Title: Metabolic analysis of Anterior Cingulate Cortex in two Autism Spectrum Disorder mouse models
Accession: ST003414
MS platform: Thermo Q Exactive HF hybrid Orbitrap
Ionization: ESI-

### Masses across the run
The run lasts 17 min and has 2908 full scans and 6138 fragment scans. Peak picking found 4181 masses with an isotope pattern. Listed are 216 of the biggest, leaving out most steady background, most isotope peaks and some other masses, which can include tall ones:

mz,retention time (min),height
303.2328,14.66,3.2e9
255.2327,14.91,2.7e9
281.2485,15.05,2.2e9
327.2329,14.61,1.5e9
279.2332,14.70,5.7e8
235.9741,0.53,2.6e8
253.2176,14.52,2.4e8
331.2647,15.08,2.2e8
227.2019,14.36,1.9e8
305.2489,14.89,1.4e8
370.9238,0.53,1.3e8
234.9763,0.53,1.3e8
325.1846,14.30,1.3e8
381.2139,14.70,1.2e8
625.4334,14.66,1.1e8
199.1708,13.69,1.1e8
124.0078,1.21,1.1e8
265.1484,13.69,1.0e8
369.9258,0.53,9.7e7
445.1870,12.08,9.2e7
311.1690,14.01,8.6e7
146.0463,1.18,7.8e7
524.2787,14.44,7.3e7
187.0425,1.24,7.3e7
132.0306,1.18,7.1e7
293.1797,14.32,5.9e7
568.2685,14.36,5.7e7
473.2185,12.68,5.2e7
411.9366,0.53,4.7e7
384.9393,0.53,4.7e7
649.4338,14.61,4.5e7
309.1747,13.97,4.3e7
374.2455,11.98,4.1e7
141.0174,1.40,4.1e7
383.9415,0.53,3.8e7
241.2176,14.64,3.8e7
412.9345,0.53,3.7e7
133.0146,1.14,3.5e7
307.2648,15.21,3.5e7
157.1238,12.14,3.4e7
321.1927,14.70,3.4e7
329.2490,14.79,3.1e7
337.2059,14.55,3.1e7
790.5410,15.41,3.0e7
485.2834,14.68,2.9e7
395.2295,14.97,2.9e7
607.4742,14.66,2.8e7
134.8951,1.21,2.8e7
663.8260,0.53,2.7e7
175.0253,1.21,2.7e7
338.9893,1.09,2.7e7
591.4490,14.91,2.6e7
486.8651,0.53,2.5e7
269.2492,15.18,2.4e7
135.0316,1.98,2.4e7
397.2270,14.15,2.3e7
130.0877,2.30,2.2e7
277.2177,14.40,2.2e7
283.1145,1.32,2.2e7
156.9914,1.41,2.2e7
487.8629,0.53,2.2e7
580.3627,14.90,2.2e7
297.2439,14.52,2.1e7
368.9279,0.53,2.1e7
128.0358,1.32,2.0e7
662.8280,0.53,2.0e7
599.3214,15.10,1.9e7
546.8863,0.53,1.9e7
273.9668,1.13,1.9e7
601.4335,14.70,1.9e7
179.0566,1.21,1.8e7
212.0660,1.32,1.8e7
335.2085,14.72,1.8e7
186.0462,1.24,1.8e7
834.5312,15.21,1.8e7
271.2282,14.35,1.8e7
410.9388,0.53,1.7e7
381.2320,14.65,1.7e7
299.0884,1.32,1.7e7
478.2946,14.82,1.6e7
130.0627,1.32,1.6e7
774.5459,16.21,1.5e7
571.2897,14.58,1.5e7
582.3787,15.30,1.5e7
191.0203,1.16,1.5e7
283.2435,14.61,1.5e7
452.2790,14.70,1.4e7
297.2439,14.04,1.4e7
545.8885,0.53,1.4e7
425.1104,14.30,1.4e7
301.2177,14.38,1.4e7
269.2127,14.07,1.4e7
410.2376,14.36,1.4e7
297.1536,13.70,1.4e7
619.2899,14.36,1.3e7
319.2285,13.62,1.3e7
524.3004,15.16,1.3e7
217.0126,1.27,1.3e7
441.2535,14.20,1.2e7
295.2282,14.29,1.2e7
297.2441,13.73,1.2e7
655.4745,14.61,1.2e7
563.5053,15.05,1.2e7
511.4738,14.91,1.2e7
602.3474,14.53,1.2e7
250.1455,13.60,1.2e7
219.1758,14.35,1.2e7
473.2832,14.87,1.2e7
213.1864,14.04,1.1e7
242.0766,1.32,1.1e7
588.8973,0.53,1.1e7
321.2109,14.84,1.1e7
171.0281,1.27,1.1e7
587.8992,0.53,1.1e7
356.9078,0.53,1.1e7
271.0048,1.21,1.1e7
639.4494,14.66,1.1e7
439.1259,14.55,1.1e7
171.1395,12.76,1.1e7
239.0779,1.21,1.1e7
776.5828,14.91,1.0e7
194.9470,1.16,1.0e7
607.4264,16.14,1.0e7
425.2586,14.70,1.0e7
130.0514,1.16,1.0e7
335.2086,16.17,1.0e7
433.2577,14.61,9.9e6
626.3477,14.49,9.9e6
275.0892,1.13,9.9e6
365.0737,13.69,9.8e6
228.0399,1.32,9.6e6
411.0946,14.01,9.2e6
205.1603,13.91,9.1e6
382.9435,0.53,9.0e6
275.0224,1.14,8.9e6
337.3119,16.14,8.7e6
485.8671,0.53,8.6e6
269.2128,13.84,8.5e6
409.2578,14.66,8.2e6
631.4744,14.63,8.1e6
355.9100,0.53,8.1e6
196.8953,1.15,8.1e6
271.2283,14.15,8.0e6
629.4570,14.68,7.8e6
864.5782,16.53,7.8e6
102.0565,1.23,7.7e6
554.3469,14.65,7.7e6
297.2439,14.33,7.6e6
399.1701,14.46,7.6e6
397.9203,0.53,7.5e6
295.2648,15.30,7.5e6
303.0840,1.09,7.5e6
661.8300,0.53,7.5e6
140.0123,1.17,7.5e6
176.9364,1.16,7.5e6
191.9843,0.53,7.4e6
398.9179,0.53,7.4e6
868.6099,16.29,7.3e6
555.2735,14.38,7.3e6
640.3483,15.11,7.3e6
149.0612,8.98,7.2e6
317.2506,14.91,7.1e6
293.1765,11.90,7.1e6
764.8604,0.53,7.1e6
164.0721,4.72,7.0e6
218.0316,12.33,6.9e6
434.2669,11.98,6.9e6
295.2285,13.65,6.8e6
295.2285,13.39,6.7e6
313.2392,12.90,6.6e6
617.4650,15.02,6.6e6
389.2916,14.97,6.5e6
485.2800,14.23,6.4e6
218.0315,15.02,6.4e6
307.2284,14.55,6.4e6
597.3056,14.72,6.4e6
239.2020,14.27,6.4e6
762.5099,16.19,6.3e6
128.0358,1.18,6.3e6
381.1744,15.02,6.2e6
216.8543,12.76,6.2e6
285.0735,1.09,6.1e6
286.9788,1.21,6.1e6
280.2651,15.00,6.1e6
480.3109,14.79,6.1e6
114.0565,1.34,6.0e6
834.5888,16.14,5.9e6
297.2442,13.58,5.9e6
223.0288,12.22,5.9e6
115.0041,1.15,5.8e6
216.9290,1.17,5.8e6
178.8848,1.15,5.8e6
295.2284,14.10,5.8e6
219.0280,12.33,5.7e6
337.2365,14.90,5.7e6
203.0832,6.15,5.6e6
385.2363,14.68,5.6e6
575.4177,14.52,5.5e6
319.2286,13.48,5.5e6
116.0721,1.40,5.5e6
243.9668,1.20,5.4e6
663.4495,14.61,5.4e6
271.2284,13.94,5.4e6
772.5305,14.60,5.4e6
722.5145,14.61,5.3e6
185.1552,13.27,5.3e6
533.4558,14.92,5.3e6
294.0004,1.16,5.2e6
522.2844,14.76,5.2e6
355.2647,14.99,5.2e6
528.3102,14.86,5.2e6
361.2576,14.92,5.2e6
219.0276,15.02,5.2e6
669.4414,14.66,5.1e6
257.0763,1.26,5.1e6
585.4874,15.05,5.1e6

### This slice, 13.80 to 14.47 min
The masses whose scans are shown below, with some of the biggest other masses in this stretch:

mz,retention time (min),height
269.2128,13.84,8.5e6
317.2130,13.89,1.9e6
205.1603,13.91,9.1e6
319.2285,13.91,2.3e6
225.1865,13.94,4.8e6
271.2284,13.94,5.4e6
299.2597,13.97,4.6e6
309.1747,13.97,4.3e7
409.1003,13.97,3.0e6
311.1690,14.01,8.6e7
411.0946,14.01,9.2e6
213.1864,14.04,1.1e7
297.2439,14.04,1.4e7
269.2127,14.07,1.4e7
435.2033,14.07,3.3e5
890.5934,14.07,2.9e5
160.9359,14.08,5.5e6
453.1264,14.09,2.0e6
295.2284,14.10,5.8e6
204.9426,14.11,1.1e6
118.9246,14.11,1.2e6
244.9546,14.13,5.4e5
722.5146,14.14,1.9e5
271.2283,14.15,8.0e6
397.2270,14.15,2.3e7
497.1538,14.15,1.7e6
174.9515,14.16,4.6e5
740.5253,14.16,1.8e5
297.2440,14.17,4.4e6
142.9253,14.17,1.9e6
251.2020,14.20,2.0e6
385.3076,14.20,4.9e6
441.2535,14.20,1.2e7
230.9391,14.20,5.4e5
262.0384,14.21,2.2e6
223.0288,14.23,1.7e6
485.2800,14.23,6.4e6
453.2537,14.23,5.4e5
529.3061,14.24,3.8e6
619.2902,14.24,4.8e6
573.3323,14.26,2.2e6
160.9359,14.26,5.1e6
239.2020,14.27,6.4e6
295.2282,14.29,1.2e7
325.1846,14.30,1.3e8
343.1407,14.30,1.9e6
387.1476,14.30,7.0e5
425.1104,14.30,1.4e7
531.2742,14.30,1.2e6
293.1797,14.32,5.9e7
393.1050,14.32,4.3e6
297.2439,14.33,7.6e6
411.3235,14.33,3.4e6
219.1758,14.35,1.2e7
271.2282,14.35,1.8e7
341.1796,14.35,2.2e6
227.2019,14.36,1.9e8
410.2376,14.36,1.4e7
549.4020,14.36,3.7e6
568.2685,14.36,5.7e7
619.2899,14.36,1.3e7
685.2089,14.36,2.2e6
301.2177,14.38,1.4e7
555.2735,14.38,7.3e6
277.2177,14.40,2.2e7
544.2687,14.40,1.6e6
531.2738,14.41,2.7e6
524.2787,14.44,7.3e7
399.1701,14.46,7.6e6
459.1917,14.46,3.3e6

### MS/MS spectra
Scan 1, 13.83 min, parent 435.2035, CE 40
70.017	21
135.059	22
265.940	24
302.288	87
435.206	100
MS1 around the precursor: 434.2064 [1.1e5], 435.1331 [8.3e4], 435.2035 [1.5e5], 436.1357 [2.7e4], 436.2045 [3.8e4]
Tentative composition C23H31O8-.

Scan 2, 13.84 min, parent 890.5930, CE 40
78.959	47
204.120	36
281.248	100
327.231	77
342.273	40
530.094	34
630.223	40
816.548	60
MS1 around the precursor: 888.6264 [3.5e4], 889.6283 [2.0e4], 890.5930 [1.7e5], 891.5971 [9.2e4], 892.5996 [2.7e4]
Composition C50H85NO10P-; not identified further. A better scan would help confirm this.

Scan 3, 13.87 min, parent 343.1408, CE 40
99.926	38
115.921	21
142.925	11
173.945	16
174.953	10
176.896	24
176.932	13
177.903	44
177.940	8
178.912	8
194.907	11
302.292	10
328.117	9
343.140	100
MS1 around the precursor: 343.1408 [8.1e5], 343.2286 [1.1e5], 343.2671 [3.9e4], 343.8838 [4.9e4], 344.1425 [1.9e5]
Reads as metal adduct ion.

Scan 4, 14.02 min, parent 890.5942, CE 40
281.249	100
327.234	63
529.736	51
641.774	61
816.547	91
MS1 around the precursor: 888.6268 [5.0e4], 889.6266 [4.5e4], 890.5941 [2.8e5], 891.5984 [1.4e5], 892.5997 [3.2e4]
Probably PC 40:7, C48H82NO8P, as [M+CH3COO]-.

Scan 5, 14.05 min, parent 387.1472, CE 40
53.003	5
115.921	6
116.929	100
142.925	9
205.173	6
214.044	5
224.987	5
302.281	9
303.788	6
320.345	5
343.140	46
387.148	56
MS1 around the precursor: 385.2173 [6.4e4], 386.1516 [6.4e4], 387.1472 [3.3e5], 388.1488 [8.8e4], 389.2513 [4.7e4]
Probably not a sample metabolite as such: iron adduct ion, FeC17H31O6-.

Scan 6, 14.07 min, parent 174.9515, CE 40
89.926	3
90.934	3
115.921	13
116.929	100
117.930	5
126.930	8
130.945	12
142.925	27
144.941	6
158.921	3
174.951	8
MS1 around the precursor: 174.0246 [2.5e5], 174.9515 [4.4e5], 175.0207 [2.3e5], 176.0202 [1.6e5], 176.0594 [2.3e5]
Reads as inorganic or metal-containing ion.

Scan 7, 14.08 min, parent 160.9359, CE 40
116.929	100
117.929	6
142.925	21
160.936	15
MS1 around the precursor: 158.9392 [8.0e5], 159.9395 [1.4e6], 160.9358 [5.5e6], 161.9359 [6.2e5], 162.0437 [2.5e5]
Reads as inorganic or metal-containing ion.

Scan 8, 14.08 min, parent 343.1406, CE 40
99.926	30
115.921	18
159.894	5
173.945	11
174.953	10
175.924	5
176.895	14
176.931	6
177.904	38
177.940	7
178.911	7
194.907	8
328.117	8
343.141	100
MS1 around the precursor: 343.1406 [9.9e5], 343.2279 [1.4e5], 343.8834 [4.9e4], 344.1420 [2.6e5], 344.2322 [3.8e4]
Reads as metal adduct ion.

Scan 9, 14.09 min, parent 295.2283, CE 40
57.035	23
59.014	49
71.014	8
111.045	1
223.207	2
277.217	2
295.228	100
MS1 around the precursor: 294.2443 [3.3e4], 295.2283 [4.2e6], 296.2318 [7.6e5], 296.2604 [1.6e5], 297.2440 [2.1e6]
Tentatively the lipid FA 18:2;O (C18H32O3, [M-H]-).
Peaks:
- 57.035: C3H5O-
- 59.014: C2H3O2-
- 71.014: C3H3O2-
- 223.207: C15H27O-
- 295.228: C18H31O3- (precursor)

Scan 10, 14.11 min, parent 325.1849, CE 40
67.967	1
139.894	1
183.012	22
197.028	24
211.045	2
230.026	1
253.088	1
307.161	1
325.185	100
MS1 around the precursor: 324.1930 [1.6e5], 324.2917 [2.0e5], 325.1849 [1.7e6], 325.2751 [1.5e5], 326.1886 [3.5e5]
[M-H]- of C18H30O3S; a weak lead is 4-dodecan-6-ylbenzenesulfonic acid, CCCCCCC(CCCCC)c1ccc(S(=O)(=O)O)cc1 or something close to it. Class: Benzene and substituted derivatives.
Peaks:
- 183.012: C8H7O3S-
- 197.028: C9H9O3S-
- 211.045: C10H11O3S-
- 325.185: C18H29O3S- (precursor)

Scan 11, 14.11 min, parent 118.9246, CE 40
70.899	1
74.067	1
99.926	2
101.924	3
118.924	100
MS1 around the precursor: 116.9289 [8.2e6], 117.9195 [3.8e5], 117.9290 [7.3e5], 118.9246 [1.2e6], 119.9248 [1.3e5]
Reads as inorganic or metal-containing ion.

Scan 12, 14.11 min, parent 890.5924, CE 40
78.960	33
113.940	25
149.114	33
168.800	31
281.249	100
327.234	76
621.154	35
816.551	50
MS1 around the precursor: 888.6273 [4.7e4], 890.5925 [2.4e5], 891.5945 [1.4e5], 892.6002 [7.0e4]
Likely formula C48H82NO8P ([M+CH3COO]-, ion C50H85NO10P-). Class: Glycerophospholipids. A better scan would help confirm this.
Peaks:
- 78.960: O3P-
- 281.249: C18H33O2-
- 327.234: C22H31O2-

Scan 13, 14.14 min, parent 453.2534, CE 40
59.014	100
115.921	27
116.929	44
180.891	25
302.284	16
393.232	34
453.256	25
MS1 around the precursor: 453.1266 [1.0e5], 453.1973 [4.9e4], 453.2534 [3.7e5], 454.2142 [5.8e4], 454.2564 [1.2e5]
Precursor loses C2H4O2 to 393.232.

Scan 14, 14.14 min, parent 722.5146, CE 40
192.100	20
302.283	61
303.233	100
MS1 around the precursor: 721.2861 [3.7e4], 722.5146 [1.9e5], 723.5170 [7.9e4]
Likely formula C41H74NO7P ([M-H]-, ion C41H73NO7P-). Class: Glycerophospholipids.
Peaks:
- 303.233: C20H31O2-

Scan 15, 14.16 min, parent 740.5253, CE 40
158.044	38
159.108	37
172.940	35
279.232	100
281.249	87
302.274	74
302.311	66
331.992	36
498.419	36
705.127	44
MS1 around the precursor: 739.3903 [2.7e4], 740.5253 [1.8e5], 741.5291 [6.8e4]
Composition C41H75NO8P-; not identified further.

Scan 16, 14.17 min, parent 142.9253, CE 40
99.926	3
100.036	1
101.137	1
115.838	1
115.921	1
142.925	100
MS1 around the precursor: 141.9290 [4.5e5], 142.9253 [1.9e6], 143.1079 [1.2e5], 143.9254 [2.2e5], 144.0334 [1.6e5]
Tentative composition C3BrN2-. A better scan would help confirm this.

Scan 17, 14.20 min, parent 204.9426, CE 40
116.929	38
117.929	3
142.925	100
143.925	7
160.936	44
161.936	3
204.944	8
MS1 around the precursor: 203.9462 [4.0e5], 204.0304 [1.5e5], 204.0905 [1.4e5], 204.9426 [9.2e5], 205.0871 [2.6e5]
Reads as inorganic or metal-containing ion.

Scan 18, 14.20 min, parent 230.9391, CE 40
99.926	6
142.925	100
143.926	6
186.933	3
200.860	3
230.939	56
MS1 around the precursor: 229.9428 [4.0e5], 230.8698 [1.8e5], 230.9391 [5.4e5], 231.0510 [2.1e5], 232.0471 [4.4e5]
Reads as inorganic or metal-containing ion.

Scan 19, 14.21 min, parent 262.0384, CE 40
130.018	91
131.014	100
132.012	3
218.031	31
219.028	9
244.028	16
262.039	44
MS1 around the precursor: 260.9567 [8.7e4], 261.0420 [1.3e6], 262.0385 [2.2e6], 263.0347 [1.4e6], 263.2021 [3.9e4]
Reads as metal adduct ion.

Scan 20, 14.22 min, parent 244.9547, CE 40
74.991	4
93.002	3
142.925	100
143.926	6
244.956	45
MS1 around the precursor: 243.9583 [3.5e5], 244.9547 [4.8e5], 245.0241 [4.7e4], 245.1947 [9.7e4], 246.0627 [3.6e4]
Reads as inorganic or metal-containing ion. A better scan would help confirm this.

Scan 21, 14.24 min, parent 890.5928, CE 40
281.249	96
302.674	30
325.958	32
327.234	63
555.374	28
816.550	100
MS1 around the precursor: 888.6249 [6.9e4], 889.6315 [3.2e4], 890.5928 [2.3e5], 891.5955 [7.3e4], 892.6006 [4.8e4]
Composition C50H85NO10P-; not identified further. A better scan would help confirm this.

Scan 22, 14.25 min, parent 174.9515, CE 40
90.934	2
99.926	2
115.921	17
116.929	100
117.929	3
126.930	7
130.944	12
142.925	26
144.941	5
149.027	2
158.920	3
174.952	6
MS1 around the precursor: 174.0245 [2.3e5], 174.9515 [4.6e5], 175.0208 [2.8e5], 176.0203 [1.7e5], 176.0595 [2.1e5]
Reads as inorganic or metal-containing ion.

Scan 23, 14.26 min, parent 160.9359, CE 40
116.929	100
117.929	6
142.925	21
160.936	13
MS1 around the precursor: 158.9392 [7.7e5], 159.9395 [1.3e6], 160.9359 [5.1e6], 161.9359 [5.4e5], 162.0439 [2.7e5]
Reads as inorganic or metal-containing ion.

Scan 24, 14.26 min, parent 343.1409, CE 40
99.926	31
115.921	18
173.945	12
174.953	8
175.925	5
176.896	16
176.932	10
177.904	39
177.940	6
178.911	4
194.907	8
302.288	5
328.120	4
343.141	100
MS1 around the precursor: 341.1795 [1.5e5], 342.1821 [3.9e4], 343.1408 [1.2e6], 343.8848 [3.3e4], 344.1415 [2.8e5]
Reads as metal adduct ion.

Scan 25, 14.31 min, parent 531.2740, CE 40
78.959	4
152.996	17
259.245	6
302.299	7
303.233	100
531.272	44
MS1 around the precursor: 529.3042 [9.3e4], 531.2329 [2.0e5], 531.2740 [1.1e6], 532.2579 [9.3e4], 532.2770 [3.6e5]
Tentatively the lipid LPG 20:4 (C26H45O9P, [M-H]-).
Peaks:
- 78.959: O3P-
- 152.996: C3H6O5P-
- 303.233: C20H31O2-
- 531.272: C26H44O9P- (precursor)

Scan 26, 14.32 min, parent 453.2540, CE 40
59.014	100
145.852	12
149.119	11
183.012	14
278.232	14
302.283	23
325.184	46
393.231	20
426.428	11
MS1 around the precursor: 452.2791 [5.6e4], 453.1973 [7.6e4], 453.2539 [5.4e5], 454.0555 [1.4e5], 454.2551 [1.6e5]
No annotation.

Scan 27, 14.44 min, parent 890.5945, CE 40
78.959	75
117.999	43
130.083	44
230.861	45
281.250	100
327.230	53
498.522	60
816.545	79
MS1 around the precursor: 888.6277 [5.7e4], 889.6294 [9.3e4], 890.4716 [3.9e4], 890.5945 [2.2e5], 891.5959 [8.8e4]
Likely formula C48H82NO8P ([M+CH3COO]-, ion C50H85NO10P-).

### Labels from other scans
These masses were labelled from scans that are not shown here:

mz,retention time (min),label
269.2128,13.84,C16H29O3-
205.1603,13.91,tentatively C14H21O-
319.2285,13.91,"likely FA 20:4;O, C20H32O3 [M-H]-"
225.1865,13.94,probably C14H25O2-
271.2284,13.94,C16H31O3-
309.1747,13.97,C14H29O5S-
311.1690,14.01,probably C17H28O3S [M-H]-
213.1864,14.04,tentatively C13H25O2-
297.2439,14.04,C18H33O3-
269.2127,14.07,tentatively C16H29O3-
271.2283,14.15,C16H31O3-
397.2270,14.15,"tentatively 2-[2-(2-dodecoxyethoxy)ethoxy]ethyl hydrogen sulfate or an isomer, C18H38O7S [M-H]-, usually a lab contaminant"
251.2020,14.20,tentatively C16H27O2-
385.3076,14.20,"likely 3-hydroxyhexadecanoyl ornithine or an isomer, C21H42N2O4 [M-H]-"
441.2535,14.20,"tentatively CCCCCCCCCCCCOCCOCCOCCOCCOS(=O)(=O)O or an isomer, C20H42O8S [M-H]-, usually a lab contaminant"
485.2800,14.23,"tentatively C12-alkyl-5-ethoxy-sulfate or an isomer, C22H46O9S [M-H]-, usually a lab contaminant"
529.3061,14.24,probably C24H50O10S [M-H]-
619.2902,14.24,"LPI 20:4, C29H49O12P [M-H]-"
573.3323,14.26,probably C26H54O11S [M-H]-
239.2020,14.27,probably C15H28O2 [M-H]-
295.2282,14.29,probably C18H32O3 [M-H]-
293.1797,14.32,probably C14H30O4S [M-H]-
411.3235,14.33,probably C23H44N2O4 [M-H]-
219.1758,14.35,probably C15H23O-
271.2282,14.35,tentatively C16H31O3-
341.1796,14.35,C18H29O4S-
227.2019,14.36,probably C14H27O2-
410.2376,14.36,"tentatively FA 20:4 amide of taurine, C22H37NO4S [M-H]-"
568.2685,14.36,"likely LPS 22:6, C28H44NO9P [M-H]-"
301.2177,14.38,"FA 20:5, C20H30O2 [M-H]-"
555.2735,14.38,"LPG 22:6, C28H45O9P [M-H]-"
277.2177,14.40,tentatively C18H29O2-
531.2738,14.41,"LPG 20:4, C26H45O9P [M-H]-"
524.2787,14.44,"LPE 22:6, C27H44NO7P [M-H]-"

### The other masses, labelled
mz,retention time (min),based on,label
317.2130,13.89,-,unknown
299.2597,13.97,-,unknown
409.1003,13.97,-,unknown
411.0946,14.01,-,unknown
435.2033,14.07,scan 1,tentatively C23H31O8-
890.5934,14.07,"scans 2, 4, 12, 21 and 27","likely PC 40:7, C48H82NO8P [M+CH3COO]-"
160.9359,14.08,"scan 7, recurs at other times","probably an inorganic or metal-containing ion (perhaps background, or a peak's tail)"
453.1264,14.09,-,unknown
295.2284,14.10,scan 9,"tentatively FA 18:2;O, C18H32O3 [M-H]-"
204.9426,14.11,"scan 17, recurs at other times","probably an inorganic or metal-containing ion (perhaps background, or a peak's tail)"
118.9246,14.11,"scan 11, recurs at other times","probably an inorganic or metal-containing ion (perhaps background, or a peak's tail)"
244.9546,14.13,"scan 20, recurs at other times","probably an inorganic or metal-containing ion (perhaps background, or a peak's tail)"
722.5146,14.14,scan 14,probably C41H74NO7P [M-H]-
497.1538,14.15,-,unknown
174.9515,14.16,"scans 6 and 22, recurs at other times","probably an inorganic or metal-containing ion (perhaps background, or a peak's tail)"
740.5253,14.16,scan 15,probably C41H75NO8P-
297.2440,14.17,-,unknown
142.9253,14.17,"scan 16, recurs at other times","tentatively C3BrN2- (perhaps background, or a peak's tail)"
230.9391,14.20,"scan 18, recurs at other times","probably an inorganic or metal-containing ion (perhaps background, or a peak's tail)"
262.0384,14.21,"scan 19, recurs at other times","probably a metal adduct ion (perhaps background, or a peak's tail)"
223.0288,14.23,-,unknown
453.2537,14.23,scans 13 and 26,unknown
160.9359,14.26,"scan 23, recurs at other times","probably an inorganic or metal-containing ion (perhaps background, or a peak's tail)"
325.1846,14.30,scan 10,"tentatively 4-dodecan-6-ylbenzenesulfonic acid or an isomer, C18H30O3S [M-H]-, usually a lab contaminant"
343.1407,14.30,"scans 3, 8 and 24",probably a metal adduct ion
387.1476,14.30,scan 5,probably an iron adduct ion
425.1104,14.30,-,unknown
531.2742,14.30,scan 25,"tentatively LPG 20:4, C26H45O9P [M-H]-"
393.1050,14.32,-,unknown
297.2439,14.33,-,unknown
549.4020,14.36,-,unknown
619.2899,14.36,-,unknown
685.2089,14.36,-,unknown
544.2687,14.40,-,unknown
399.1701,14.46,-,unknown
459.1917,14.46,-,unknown